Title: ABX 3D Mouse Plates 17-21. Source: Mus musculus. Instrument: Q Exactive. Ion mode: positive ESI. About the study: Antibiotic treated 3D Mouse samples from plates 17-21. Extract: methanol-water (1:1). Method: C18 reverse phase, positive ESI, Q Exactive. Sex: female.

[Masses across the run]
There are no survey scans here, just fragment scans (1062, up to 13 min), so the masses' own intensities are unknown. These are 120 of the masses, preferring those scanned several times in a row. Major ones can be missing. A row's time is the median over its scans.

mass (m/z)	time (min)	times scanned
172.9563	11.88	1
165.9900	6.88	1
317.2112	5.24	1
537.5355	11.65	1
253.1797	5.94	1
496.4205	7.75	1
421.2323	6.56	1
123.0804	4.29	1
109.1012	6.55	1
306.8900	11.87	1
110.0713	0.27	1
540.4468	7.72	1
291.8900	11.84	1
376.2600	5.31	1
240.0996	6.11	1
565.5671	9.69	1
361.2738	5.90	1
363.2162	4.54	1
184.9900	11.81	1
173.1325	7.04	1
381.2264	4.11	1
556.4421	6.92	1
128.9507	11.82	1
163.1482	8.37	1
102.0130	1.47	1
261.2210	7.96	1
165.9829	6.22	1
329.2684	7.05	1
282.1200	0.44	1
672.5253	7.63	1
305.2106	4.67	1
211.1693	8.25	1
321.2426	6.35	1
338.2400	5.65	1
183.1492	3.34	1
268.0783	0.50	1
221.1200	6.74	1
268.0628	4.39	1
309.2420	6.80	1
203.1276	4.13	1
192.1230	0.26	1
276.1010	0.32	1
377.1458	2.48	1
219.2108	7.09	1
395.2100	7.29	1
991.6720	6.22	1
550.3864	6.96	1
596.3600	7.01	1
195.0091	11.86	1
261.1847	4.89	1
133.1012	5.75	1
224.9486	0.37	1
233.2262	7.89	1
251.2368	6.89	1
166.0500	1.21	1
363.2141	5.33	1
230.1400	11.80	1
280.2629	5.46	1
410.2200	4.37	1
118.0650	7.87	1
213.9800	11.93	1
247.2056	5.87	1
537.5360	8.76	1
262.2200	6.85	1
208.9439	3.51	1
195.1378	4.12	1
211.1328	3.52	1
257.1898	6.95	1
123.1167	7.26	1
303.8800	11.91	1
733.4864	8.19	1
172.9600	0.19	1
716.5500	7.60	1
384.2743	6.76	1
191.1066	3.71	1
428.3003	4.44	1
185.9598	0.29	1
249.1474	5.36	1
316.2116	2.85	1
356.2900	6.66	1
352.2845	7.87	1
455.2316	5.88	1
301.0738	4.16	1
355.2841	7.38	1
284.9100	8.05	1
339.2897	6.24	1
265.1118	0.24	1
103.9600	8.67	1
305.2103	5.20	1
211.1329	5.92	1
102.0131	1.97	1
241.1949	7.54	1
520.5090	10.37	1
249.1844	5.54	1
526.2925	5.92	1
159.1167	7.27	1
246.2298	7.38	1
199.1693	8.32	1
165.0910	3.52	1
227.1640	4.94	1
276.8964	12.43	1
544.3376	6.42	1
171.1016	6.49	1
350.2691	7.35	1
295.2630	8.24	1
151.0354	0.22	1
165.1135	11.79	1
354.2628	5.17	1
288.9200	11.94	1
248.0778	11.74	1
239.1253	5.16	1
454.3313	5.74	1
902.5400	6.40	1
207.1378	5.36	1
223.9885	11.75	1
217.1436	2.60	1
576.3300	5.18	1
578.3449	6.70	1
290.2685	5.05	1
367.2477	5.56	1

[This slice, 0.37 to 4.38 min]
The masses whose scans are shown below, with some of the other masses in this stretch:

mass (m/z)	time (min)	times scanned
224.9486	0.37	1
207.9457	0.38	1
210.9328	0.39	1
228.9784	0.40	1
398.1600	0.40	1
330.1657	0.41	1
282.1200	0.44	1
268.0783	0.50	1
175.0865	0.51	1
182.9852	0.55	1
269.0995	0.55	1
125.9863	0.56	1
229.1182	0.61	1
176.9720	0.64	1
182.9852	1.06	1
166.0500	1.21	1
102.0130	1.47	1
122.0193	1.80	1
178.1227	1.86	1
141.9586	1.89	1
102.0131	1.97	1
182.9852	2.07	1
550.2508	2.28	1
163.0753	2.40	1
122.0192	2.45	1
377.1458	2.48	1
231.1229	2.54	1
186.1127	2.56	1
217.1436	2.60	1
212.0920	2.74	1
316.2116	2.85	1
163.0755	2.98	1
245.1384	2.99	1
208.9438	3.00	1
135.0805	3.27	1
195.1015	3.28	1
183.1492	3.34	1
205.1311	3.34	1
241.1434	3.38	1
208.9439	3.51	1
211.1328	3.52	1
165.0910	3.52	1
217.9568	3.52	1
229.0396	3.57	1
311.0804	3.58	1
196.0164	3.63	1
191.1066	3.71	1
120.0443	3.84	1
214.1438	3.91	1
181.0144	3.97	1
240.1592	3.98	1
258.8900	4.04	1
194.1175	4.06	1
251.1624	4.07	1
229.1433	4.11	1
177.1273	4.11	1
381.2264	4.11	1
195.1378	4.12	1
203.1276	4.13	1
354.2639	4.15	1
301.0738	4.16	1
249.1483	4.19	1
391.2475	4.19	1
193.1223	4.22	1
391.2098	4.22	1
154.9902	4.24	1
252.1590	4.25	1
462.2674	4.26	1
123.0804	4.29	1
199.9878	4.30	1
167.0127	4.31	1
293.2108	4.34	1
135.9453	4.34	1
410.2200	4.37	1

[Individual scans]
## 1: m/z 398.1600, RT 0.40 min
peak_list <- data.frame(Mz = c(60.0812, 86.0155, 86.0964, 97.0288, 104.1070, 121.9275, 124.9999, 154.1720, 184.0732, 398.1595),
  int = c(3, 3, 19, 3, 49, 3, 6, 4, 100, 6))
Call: Formula only (level 4): C22H23NO6, [M+H]+.
Peaks: 398.1595 precursor; 104.1070 C5H14NO+; 86.0964 C5H12N+

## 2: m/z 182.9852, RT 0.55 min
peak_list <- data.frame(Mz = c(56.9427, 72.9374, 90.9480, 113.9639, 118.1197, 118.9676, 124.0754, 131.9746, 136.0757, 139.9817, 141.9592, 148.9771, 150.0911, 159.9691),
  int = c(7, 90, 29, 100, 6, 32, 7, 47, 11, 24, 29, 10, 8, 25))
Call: Likely inorganic or metal-containing ion. Estimated probability 0.80.

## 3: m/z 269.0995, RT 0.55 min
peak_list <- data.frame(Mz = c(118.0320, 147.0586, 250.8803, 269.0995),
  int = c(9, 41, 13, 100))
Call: Best ion formula, uncertain: C11H18NaO6+. Another ion of the same compound would help confirm this.

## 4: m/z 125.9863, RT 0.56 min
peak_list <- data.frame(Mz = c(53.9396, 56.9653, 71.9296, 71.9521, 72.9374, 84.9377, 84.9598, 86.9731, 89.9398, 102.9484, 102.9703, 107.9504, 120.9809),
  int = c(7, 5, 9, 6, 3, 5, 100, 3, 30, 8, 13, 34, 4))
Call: Likely inorganic or metal-containing ion. Estimated probability 0.80.

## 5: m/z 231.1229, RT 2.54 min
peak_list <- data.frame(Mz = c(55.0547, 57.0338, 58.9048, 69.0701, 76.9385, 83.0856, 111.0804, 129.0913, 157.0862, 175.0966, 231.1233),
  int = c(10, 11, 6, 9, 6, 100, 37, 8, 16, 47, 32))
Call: The ion is C11H19O5+. Estimated probability 0.99.
Peaks: 231.1233 precursor; 175.0966 C8H15O4+ loss of C3H4O; 157.0862 C8H13O3+ loss of C3H6O2; 129.0913 C7H13O2+ loss of C4H6O3; 111.0804 C7H11O+ loss of C4H8O4; 83.0856 C6H11+ loss of C5H8O5; 69.0701 C5H9+ loss of C6H10O5; 57.0338 C3H5O+ loss of C8H14O4; 55.0547 C4H7+ loss of C7H12O5
Possible structures for C11H18O5 [M+H]+ (probability): 8-(oxiran-2-ylmethoxy)-8-oxooctanoic acid, O=C(O)CCCCCCC(=O)OCC1CO1 (0.24); O=C1CCCCCCC(=O)OC(CO)CO1 (in silico) (0.03); none of these (0.73)

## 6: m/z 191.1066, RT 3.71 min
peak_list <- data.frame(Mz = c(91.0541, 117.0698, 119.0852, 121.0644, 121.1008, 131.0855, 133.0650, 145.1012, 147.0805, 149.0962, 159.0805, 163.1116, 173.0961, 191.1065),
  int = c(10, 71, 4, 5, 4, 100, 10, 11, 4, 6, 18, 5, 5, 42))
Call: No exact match. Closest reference: Methyl jasmonate, CCC=CCC1C(=O)CCC1CC(=O)OC ([M+H-H2O]+ 207.1380), shifted by -16.0313 (-CH4). (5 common, 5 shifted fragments) That gives C12H15O2+. The formula is firmer than the structure.
Peaks: 191.1065 precursor; 173.0961 C12H13O+ loss of H2O; 159.0805 C11H11O+ loss of CH4O; 149.0962 C10H13O+ loss of C2H2O; 133.0650 C9H9O+ loss of C3H6O; 131.0855 C10H11+ loss of C2H4O2; 119.0852 C9H11+ loss of C3H4O2; 117.0698 C9H9+ loss of C3H6O2; 91.0541 C7H7+ loss of C5H8O2

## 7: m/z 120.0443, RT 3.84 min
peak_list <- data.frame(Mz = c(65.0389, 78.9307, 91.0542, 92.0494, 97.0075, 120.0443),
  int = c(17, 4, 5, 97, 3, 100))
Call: C7H7NO2, seen as [M+H-H2O]+; assigned to 2-Aminobenzoic acid, Nc1ccccc1C(=O)O. Estimated probability 0.93.
Peaks: 120.0443 precursor; 92.0494 C6H6N+ loss of CO; 65.0389 C5H5+ loss of C2HNO
Possible structures for C7H7NO2 [M+H-H2O]+ (probability): 2-Aminobenzoic acid, Nc1ccccc1C(=O)O (0.93); none of these (0.07)

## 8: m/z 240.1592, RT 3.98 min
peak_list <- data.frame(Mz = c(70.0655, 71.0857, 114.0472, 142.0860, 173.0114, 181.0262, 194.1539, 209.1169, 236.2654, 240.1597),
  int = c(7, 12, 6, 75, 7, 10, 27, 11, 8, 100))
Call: The ion is C13H22NO3+. Estimated probability 1.00.
Peaks: 240.1597 precursor; 209.1169 C12H17O3+ loss of CH5N; 194.1539 C12H20NO+ loss of CH2O2; 142.0860 C7H12NO2+ loss of C6H10O; 71.0857 C5H11+ loss of C8H11NO3; 70.0655 C4H8N+ loss of C9H14O3

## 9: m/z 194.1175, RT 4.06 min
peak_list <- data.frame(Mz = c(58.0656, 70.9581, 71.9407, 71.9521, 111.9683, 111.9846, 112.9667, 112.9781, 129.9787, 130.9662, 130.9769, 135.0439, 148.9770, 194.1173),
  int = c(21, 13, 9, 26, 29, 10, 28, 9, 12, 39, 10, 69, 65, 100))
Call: [M]+ of C11H16NO2; best candidate, uncertain: (4-carboxyphenyl)methyl-trimethylazanium, C[N+](C)(C)Cc1ccc(C(=O)O)cc1. Much of the strong signal is not assigned to this ion.

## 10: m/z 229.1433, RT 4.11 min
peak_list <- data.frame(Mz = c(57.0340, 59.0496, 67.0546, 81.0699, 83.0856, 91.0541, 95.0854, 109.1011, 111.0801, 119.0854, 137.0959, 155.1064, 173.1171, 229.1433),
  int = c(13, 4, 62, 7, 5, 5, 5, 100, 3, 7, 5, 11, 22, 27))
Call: Likely formula C12H20O4 ([M+H]+, ion C12H21O4+). Estimated probability 0.96.
Peaks: 229.1433 precursor; 173.1171 C9H17O3+ loss of C3H4O; 155.1064 C9H15O2+ loss of C3H6O2; 137.0959 C9H13O+ loss of C3H8O3; 119.0854 C9H11+; 109.1011 C8H13+ loss of C4H8O4; 95.0854 C7H11+ loss of C5H10O4; 91.0541 C7H7+; 83.0856 C6H11+ loss of C6H10O4; 81.0699 C6H9+ loss of C6H12O4; 67.0546 C5H7+ loss of C7H14O4; 59.0496 C3H7O+ loss of C9H14O3; 57.0340 C3H5O+ loss of C9H16O3

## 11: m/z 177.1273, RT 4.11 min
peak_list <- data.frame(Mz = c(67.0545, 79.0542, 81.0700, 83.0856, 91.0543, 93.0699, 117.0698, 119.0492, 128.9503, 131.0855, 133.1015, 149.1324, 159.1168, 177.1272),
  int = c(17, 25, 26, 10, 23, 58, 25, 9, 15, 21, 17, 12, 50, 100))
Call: The ion is C12H17O+. Estimated probability 1.00.
Peaks: 177.1272 precursor; 159.1168 C12H15+ loss of H2O; 149.1324 C11H17+ loss of CO; 133.1015 C10H13+ loss of C2H4O; 131.0855 C10H11+ loss of C2H6O; 119.0492 C8H7O+ loss of C4H10; 117.0698 C9H9+ loss of C3H8O; 93.0699 C7H9+ loss of C5H8O; 91.0543 C7H7+ loss of C5H10O; 83.0856 C6H11+ loss of C6H6O; 81.0700 C6H9+ loss of C6H8O; 79.0542 C6H7+ loss of C6H10O; 67.0545 C5H7+ loss of C7H10O

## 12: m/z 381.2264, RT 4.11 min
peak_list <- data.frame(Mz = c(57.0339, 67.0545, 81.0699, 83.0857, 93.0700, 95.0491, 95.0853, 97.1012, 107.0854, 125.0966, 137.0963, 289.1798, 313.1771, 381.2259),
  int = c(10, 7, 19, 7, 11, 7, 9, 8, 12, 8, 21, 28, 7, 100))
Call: Best ion formula, uncertain: C21H33O6+. This scan alone may not settle the call. Estimated probability 0.74.
Peaks: 381.2259 precursor; 289.1798 C18H25O3+ loss of C3H8O3; 137.0963 C9H13O+; 125.0966 C8H13O+; 107.0854 C8H11+; 97.1012 C7H13+; 95.0853 C7H11+; 95.0491 C6H7O+; 93.0700 C7H9+; 83.0857 C6H11+; 81.0699 C6H9+; 67.0545 C5H7+; 57.0339 C3H5O+

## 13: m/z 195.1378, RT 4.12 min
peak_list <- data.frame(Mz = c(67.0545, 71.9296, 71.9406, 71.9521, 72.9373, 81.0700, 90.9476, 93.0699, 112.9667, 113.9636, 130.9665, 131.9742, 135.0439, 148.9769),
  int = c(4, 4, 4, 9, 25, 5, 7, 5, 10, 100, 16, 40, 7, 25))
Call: Likely formula C12H18O2 ([M+H]+, ion C12H19O2+). Much of the strong signal is not assigned to this ion.

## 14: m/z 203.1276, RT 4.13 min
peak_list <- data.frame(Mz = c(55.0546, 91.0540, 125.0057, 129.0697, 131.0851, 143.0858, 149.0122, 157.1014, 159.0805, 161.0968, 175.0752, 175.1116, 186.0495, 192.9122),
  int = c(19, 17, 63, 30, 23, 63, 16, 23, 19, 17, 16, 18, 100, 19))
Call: Best ion formula, uncertain: C10H19O4+. This scan alone may not settle the call.

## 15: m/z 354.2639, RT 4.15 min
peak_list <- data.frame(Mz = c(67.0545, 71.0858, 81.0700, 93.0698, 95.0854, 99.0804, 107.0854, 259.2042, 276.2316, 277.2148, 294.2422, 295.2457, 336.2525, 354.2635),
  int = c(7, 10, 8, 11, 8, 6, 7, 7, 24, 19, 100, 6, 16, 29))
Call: The ion is C20H36NO4+. Estimated probability 1.00.
Peaks: 354.2635 precursor; 336.2525 C20H34NO3+ loss of H2O; 294.2422 C18H32NO2+ loss of C2H4O2; 276.2316 C18H30NO+ loss of C2H6O3; 107.0854 C8H11+; 99.0804 C6H11O+; 95.0854 C7H11+; 93.0698 C7H9+; 81.0700 C6H9+; 71.0858 C5H11+; 67.0545 C5H7+

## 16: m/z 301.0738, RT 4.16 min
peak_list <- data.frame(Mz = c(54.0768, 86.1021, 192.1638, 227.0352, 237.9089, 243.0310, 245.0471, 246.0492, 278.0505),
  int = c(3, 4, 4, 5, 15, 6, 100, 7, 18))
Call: Candidate ion formulas, none certain: C13H17O6S+ 0.09. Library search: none.

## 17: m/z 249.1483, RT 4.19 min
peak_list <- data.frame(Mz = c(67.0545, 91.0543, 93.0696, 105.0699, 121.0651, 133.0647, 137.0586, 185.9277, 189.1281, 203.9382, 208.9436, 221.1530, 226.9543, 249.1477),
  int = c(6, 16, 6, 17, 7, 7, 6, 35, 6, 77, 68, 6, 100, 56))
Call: Best ion formula, uncertain: C15H21O3+. This scan alone may not settle the call. Much of the strong signal is not assigned to this ion.

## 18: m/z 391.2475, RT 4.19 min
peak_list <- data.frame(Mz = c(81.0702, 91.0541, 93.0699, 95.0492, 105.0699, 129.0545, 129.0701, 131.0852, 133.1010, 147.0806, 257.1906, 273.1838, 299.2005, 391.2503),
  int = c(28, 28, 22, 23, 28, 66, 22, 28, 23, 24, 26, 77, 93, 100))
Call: The ion is C23H35O5+. Estimated probability 0.99.
Peaks: 391.2503 precursor; 299.2005 C20H27O2+ loss of C3H8O3; 257.1906 C18H25O+ loss of C5H10O4; 147.0806 C10H11O+; 133.1010 C10H13+; 131.0852 C10H11+; 129.0701 C10H9+; 129.0545 C6H9O3+; 105.0699 C8H9+; 95.0492 C6H7O+; 93.0699 C7H9+; 91.0541 C7H7+; 81.0702 C6H9+
Possible structures (probability): CCCCCC(O)C=CC1C=CC(=O)C1CC=CCCCC(=O)OC(CO)CO as [M+H-H2O]+ (0.07); CCCCCC(O)C=CC1C2CC(OO2)C1CC=CCCCC(=O)OCC(O)CO as [M+H-2H2O]+ (0.07); CCCCCC(O)C=CC1OC2CC(O2)C1CC=CCCCC(=O)OC(CO)CO as [M+H-2H2O]+ (0.04); none of these (0.82)

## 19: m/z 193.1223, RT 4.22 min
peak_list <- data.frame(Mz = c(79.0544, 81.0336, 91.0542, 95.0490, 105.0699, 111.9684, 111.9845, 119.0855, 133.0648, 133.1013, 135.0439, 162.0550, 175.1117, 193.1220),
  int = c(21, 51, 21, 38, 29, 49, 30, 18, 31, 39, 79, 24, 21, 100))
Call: The ion is C12H17O2+. Estimated probability 0.98.
Peaks: 193.1220 precursor; 175.1117 C12H15O+ loss of H2O; 135.0439 C8H7O2+ loss of C4H10; 133.1013 C10H13+ loss of C2H4O2; 133.0648 C9H9O+ loss of C3H8O; 119.0855 C9H11+ loss of C3H6O2; 105.0699 C8H9+ loss of C4H8O2; 95.0490 C6H7O+ loss of C6H10O; 91.0542 C7H7+ loss of C5H10O2; 81.0336 C5H5O+ loss of C7H12O; 79.0544 C6H7+ loss of C6H10O2
Possible structures for C12H18O3 [M+H-H2O]+ (probability): 2-furan-octanoic acid, O=C(O)CCCCCCCc1ccco1 (0.46); Jasmonic acid, CCC=CCC1C(=O)CCC1CC(=O)O (0.05); none of these (0.49)

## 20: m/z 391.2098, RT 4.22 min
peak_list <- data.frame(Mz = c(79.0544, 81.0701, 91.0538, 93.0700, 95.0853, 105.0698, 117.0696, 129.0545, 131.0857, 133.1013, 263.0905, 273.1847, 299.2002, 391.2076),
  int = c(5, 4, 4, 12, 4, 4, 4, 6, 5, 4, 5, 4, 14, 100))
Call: Small ions: 133.1013 C10H13+, 131.0857 C10H11+, 129.0545 C6H9O3+, 117.0696 C9H9+, 105.0698 C8H9+, 95.0853 C7H11+, 93.0700 C7H9+, 91.0538 C7H7+, 81.0701 C6H9+, 79.0544 C6H7+. No formula scored well. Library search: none.

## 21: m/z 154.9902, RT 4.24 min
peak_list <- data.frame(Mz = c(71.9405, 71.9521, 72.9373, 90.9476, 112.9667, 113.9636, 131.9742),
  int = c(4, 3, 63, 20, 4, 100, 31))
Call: Likely inorganic or metal-containing ion. Estimated probability 0.80.

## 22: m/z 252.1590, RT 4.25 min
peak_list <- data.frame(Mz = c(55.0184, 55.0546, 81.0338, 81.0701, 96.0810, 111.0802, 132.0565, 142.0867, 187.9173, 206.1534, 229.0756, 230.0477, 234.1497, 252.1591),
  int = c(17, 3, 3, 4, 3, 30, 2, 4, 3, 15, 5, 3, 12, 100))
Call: Likely formula C14H21NO3 ([M+H]+, ion C14H22NO3+). Estimated probability 0.80.
Peaks: 252.1591 precursor; 234.1497 C14H20NO2+ loss of H2O; 206.1534 C13H20NO+ loss of CH2O2; 142.0867 C7H12NO2+ loss of C7H10O; 111.0802 C7H11O+ loss of C7H11NO2; 96.0810 C6H10N+ loss of C8H12O3; 81.0701 C6H9+ loss of C8H13NO3; 81.0338 C5H5O+ loss of C9H17NO2; 55.0546 C4H7+ loss of C10H15NO3; 55.0184 C3H3O+ loss of C11H19NO2

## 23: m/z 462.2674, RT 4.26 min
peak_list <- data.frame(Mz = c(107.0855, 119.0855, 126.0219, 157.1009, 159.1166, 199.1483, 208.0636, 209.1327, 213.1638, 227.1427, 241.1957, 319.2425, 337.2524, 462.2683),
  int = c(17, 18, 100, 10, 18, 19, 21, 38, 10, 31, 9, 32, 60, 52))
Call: Best ion formula, uncertain: C26H40NO4S+. Estimated probability 0.64.
Peaks: 462.2683 precursor; 337.2524 C24H33O+ loss of C2H7NO3S; 319.2425 C24H31+; 241.1957 C18H25+; 227.1427 C16H19O+; 213.1638 C16H21+; 209.1327 C16H17+; 208.0636 C7H14NO4S+; 199.1483 C15H19+; 159.1166 C12H15+; 157.1009 C12H13+; 126.0219 C2H8NO3S+; 119.0855 C9H11+; 107.0855 C8H11+

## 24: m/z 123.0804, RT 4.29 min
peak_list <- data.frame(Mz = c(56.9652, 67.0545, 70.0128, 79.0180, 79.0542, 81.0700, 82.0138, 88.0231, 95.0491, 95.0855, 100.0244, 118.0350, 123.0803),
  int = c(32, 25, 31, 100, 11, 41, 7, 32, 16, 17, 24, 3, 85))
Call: Likely formula C8H10O ([M+H]+, ion C8H11O+). Estimated probability 0.96.
Peaks: 123.0803 precursor; 95.0855 C7H11+ loss of CO; 95.0491 C6H7O+ loss of C2H4; 81.0700 C6H9+ loss of C2H2O; 79.0542 C6H7+ loss of C2H4O; 79.0180 C5H3O+ loss of C3H8; 67.0545 C5H7+ loss of C3H4O

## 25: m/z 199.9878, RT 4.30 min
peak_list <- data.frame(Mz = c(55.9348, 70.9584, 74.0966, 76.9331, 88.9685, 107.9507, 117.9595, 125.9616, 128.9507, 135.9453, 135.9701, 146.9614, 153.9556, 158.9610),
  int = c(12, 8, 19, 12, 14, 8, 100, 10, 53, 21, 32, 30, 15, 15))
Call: Likely inorganic or metal-containing ion. Estimated probability 0.80.

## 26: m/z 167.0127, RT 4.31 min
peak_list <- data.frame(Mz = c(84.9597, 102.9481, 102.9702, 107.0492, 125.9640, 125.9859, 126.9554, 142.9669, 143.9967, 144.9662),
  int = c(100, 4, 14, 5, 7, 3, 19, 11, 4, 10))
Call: Likely inorganic or metal-containing ion. Estimated probability 0.80.

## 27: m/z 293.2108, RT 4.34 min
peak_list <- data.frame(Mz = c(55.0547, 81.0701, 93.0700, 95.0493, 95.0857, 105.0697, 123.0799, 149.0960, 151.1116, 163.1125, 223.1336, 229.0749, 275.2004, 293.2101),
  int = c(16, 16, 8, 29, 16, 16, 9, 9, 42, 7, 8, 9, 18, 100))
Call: The ion is C18H29O3+. Estimated probability 1.00.
Peaks: 293.2101 precursor; 275.2004 C18H27O2+ loss of H2O; 223.1336 C13H19O3+ loss of C5H10; 163.1125 C11H15O+ loss of C7H14O2; 151.1116 C10H15O+ loss of C8H14O2; 149.0960 C10H13O+ loss of C8H16O2; 123.0799 C8H11O+ loss of C10H18O2; 105.0697 C8H9+ loss of C10H20O3; 95.0857 C7H11+ loss of C11H18O3; 95.0493 C6H7O+ loss of C12H22O2; 93.0700 C7H9+; 81.0701 C6H9+; 55.0547 C4H7+

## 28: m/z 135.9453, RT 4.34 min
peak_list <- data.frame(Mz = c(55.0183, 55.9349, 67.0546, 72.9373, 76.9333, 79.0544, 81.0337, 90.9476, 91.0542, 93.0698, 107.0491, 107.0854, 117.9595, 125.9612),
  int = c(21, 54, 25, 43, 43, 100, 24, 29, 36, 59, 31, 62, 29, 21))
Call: Likely inorganic or metal-containing ion. Estimated probability 0.80.

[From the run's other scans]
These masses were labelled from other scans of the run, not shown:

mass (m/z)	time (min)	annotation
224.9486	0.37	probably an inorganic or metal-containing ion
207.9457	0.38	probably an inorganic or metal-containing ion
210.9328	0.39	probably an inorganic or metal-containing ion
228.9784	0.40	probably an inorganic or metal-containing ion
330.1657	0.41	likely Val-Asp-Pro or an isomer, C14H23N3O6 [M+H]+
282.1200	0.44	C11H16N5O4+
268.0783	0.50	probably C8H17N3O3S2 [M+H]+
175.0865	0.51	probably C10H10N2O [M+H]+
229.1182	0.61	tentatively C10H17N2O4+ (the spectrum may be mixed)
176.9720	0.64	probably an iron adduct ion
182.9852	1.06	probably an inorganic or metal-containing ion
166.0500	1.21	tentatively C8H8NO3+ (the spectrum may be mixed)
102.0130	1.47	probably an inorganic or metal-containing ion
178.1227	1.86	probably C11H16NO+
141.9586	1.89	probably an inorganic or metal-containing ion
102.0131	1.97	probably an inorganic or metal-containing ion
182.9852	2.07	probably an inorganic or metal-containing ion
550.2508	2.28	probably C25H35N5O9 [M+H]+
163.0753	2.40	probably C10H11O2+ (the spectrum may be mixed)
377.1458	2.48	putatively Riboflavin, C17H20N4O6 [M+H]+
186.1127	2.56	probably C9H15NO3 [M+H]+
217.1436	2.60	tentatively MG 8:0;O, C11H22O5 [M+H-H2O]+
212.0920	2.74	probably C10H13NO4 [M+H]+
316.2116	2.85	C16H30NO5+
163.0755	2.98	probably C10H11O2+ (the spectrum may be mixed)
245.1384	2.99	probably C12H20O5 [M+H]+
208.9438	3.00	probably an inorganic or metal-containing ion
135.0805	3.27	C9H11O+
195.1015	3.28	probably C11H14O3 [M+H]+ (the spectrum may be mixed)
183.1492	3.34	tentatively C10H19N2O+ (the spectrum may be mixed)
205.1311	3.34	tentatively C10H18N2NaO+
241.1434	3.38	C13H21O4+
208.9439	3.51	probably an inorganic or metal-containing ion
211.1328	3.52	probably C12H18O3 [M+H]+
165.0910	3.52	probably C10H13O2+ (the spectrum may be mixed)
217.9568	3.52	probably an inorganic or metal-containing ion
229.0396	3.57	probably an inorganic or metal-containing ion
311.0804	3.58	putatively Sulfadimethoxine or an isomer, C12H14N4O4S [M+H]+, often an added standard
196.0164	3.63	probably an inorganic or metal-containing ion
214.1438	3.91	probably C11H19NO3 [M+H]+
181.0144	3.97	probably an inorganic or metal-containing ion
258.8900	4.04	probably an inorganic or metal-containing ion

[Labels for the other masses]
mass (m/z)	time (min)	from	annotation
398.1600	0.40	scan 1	probably C22H23NO6 [M+H]+
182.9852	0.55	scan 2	probably an inorganic or metal-containing ion
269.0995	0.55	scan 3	tentatively C11H18NaO6+
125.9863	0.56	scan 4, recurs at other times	probably an inorganic or metal-containing ion (perhaps background, or a peak's tail)
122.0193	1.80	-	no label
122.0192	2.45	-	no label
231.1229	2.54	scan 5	C11H19O5+
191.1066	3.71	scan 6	C12H15O2+
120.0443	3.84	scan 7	2-Aminobenzoic acid, C7H7NO2 [M+H-H2O]+
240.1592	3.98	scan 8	C13H22NO3+
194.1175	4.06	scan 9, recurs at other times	tentatively (4-carboxyphenyl)methyl-trimethylazanium, C11H16NO2 [M]+ (the spectrum may be mixed), usually a lab contaminant (perhaps background, or a peak's tail)
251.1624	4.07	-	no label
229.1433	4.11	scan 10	probably C12H20O4 [M+H]+
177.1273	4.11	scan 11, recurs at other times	C12H17O+ (perhaps background, or a peak's tail)
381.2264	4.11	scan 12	tentatively C21H33O6+
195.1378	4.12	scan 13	probably C12H18O2 [M+H]+ (the spectrum may be mixed)
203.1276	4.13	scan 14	tentatively C10H19O4+
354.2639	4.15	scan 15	C20H36NO4+
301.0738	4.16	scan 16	no label
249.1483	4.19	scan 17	tentatively C15H21O3+ (the spectrum may be mixed)
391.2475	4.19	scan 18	C23H35O5+
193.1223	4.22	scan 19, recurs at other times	C12H17O2+ (perhaps background, or a peak's tail)
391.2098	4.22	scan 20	no label
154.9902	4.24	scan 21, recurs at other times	probably an inorganic or metal-containing ion (perhaps background, or a peak's tail)
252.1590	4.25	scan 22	probably C14H21NO3 [M+H]+
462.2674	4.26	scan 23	tentatively C26H40NO4S+
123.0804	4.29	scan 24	probably C8H10O [M+H]+
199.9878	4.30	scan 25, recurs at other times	probably an inorganic or metal-containing ion (perhaps background, or a peak's tail)
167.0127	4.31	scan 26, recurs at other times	probably an inorganic or metal-containing ion (perhaps background, or a peak's tail)
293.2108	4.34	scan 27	C18H29O3+
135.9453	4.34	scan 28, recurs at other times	probably an inorganic or metal-containing ion (perhaps background, or a peak's tail)
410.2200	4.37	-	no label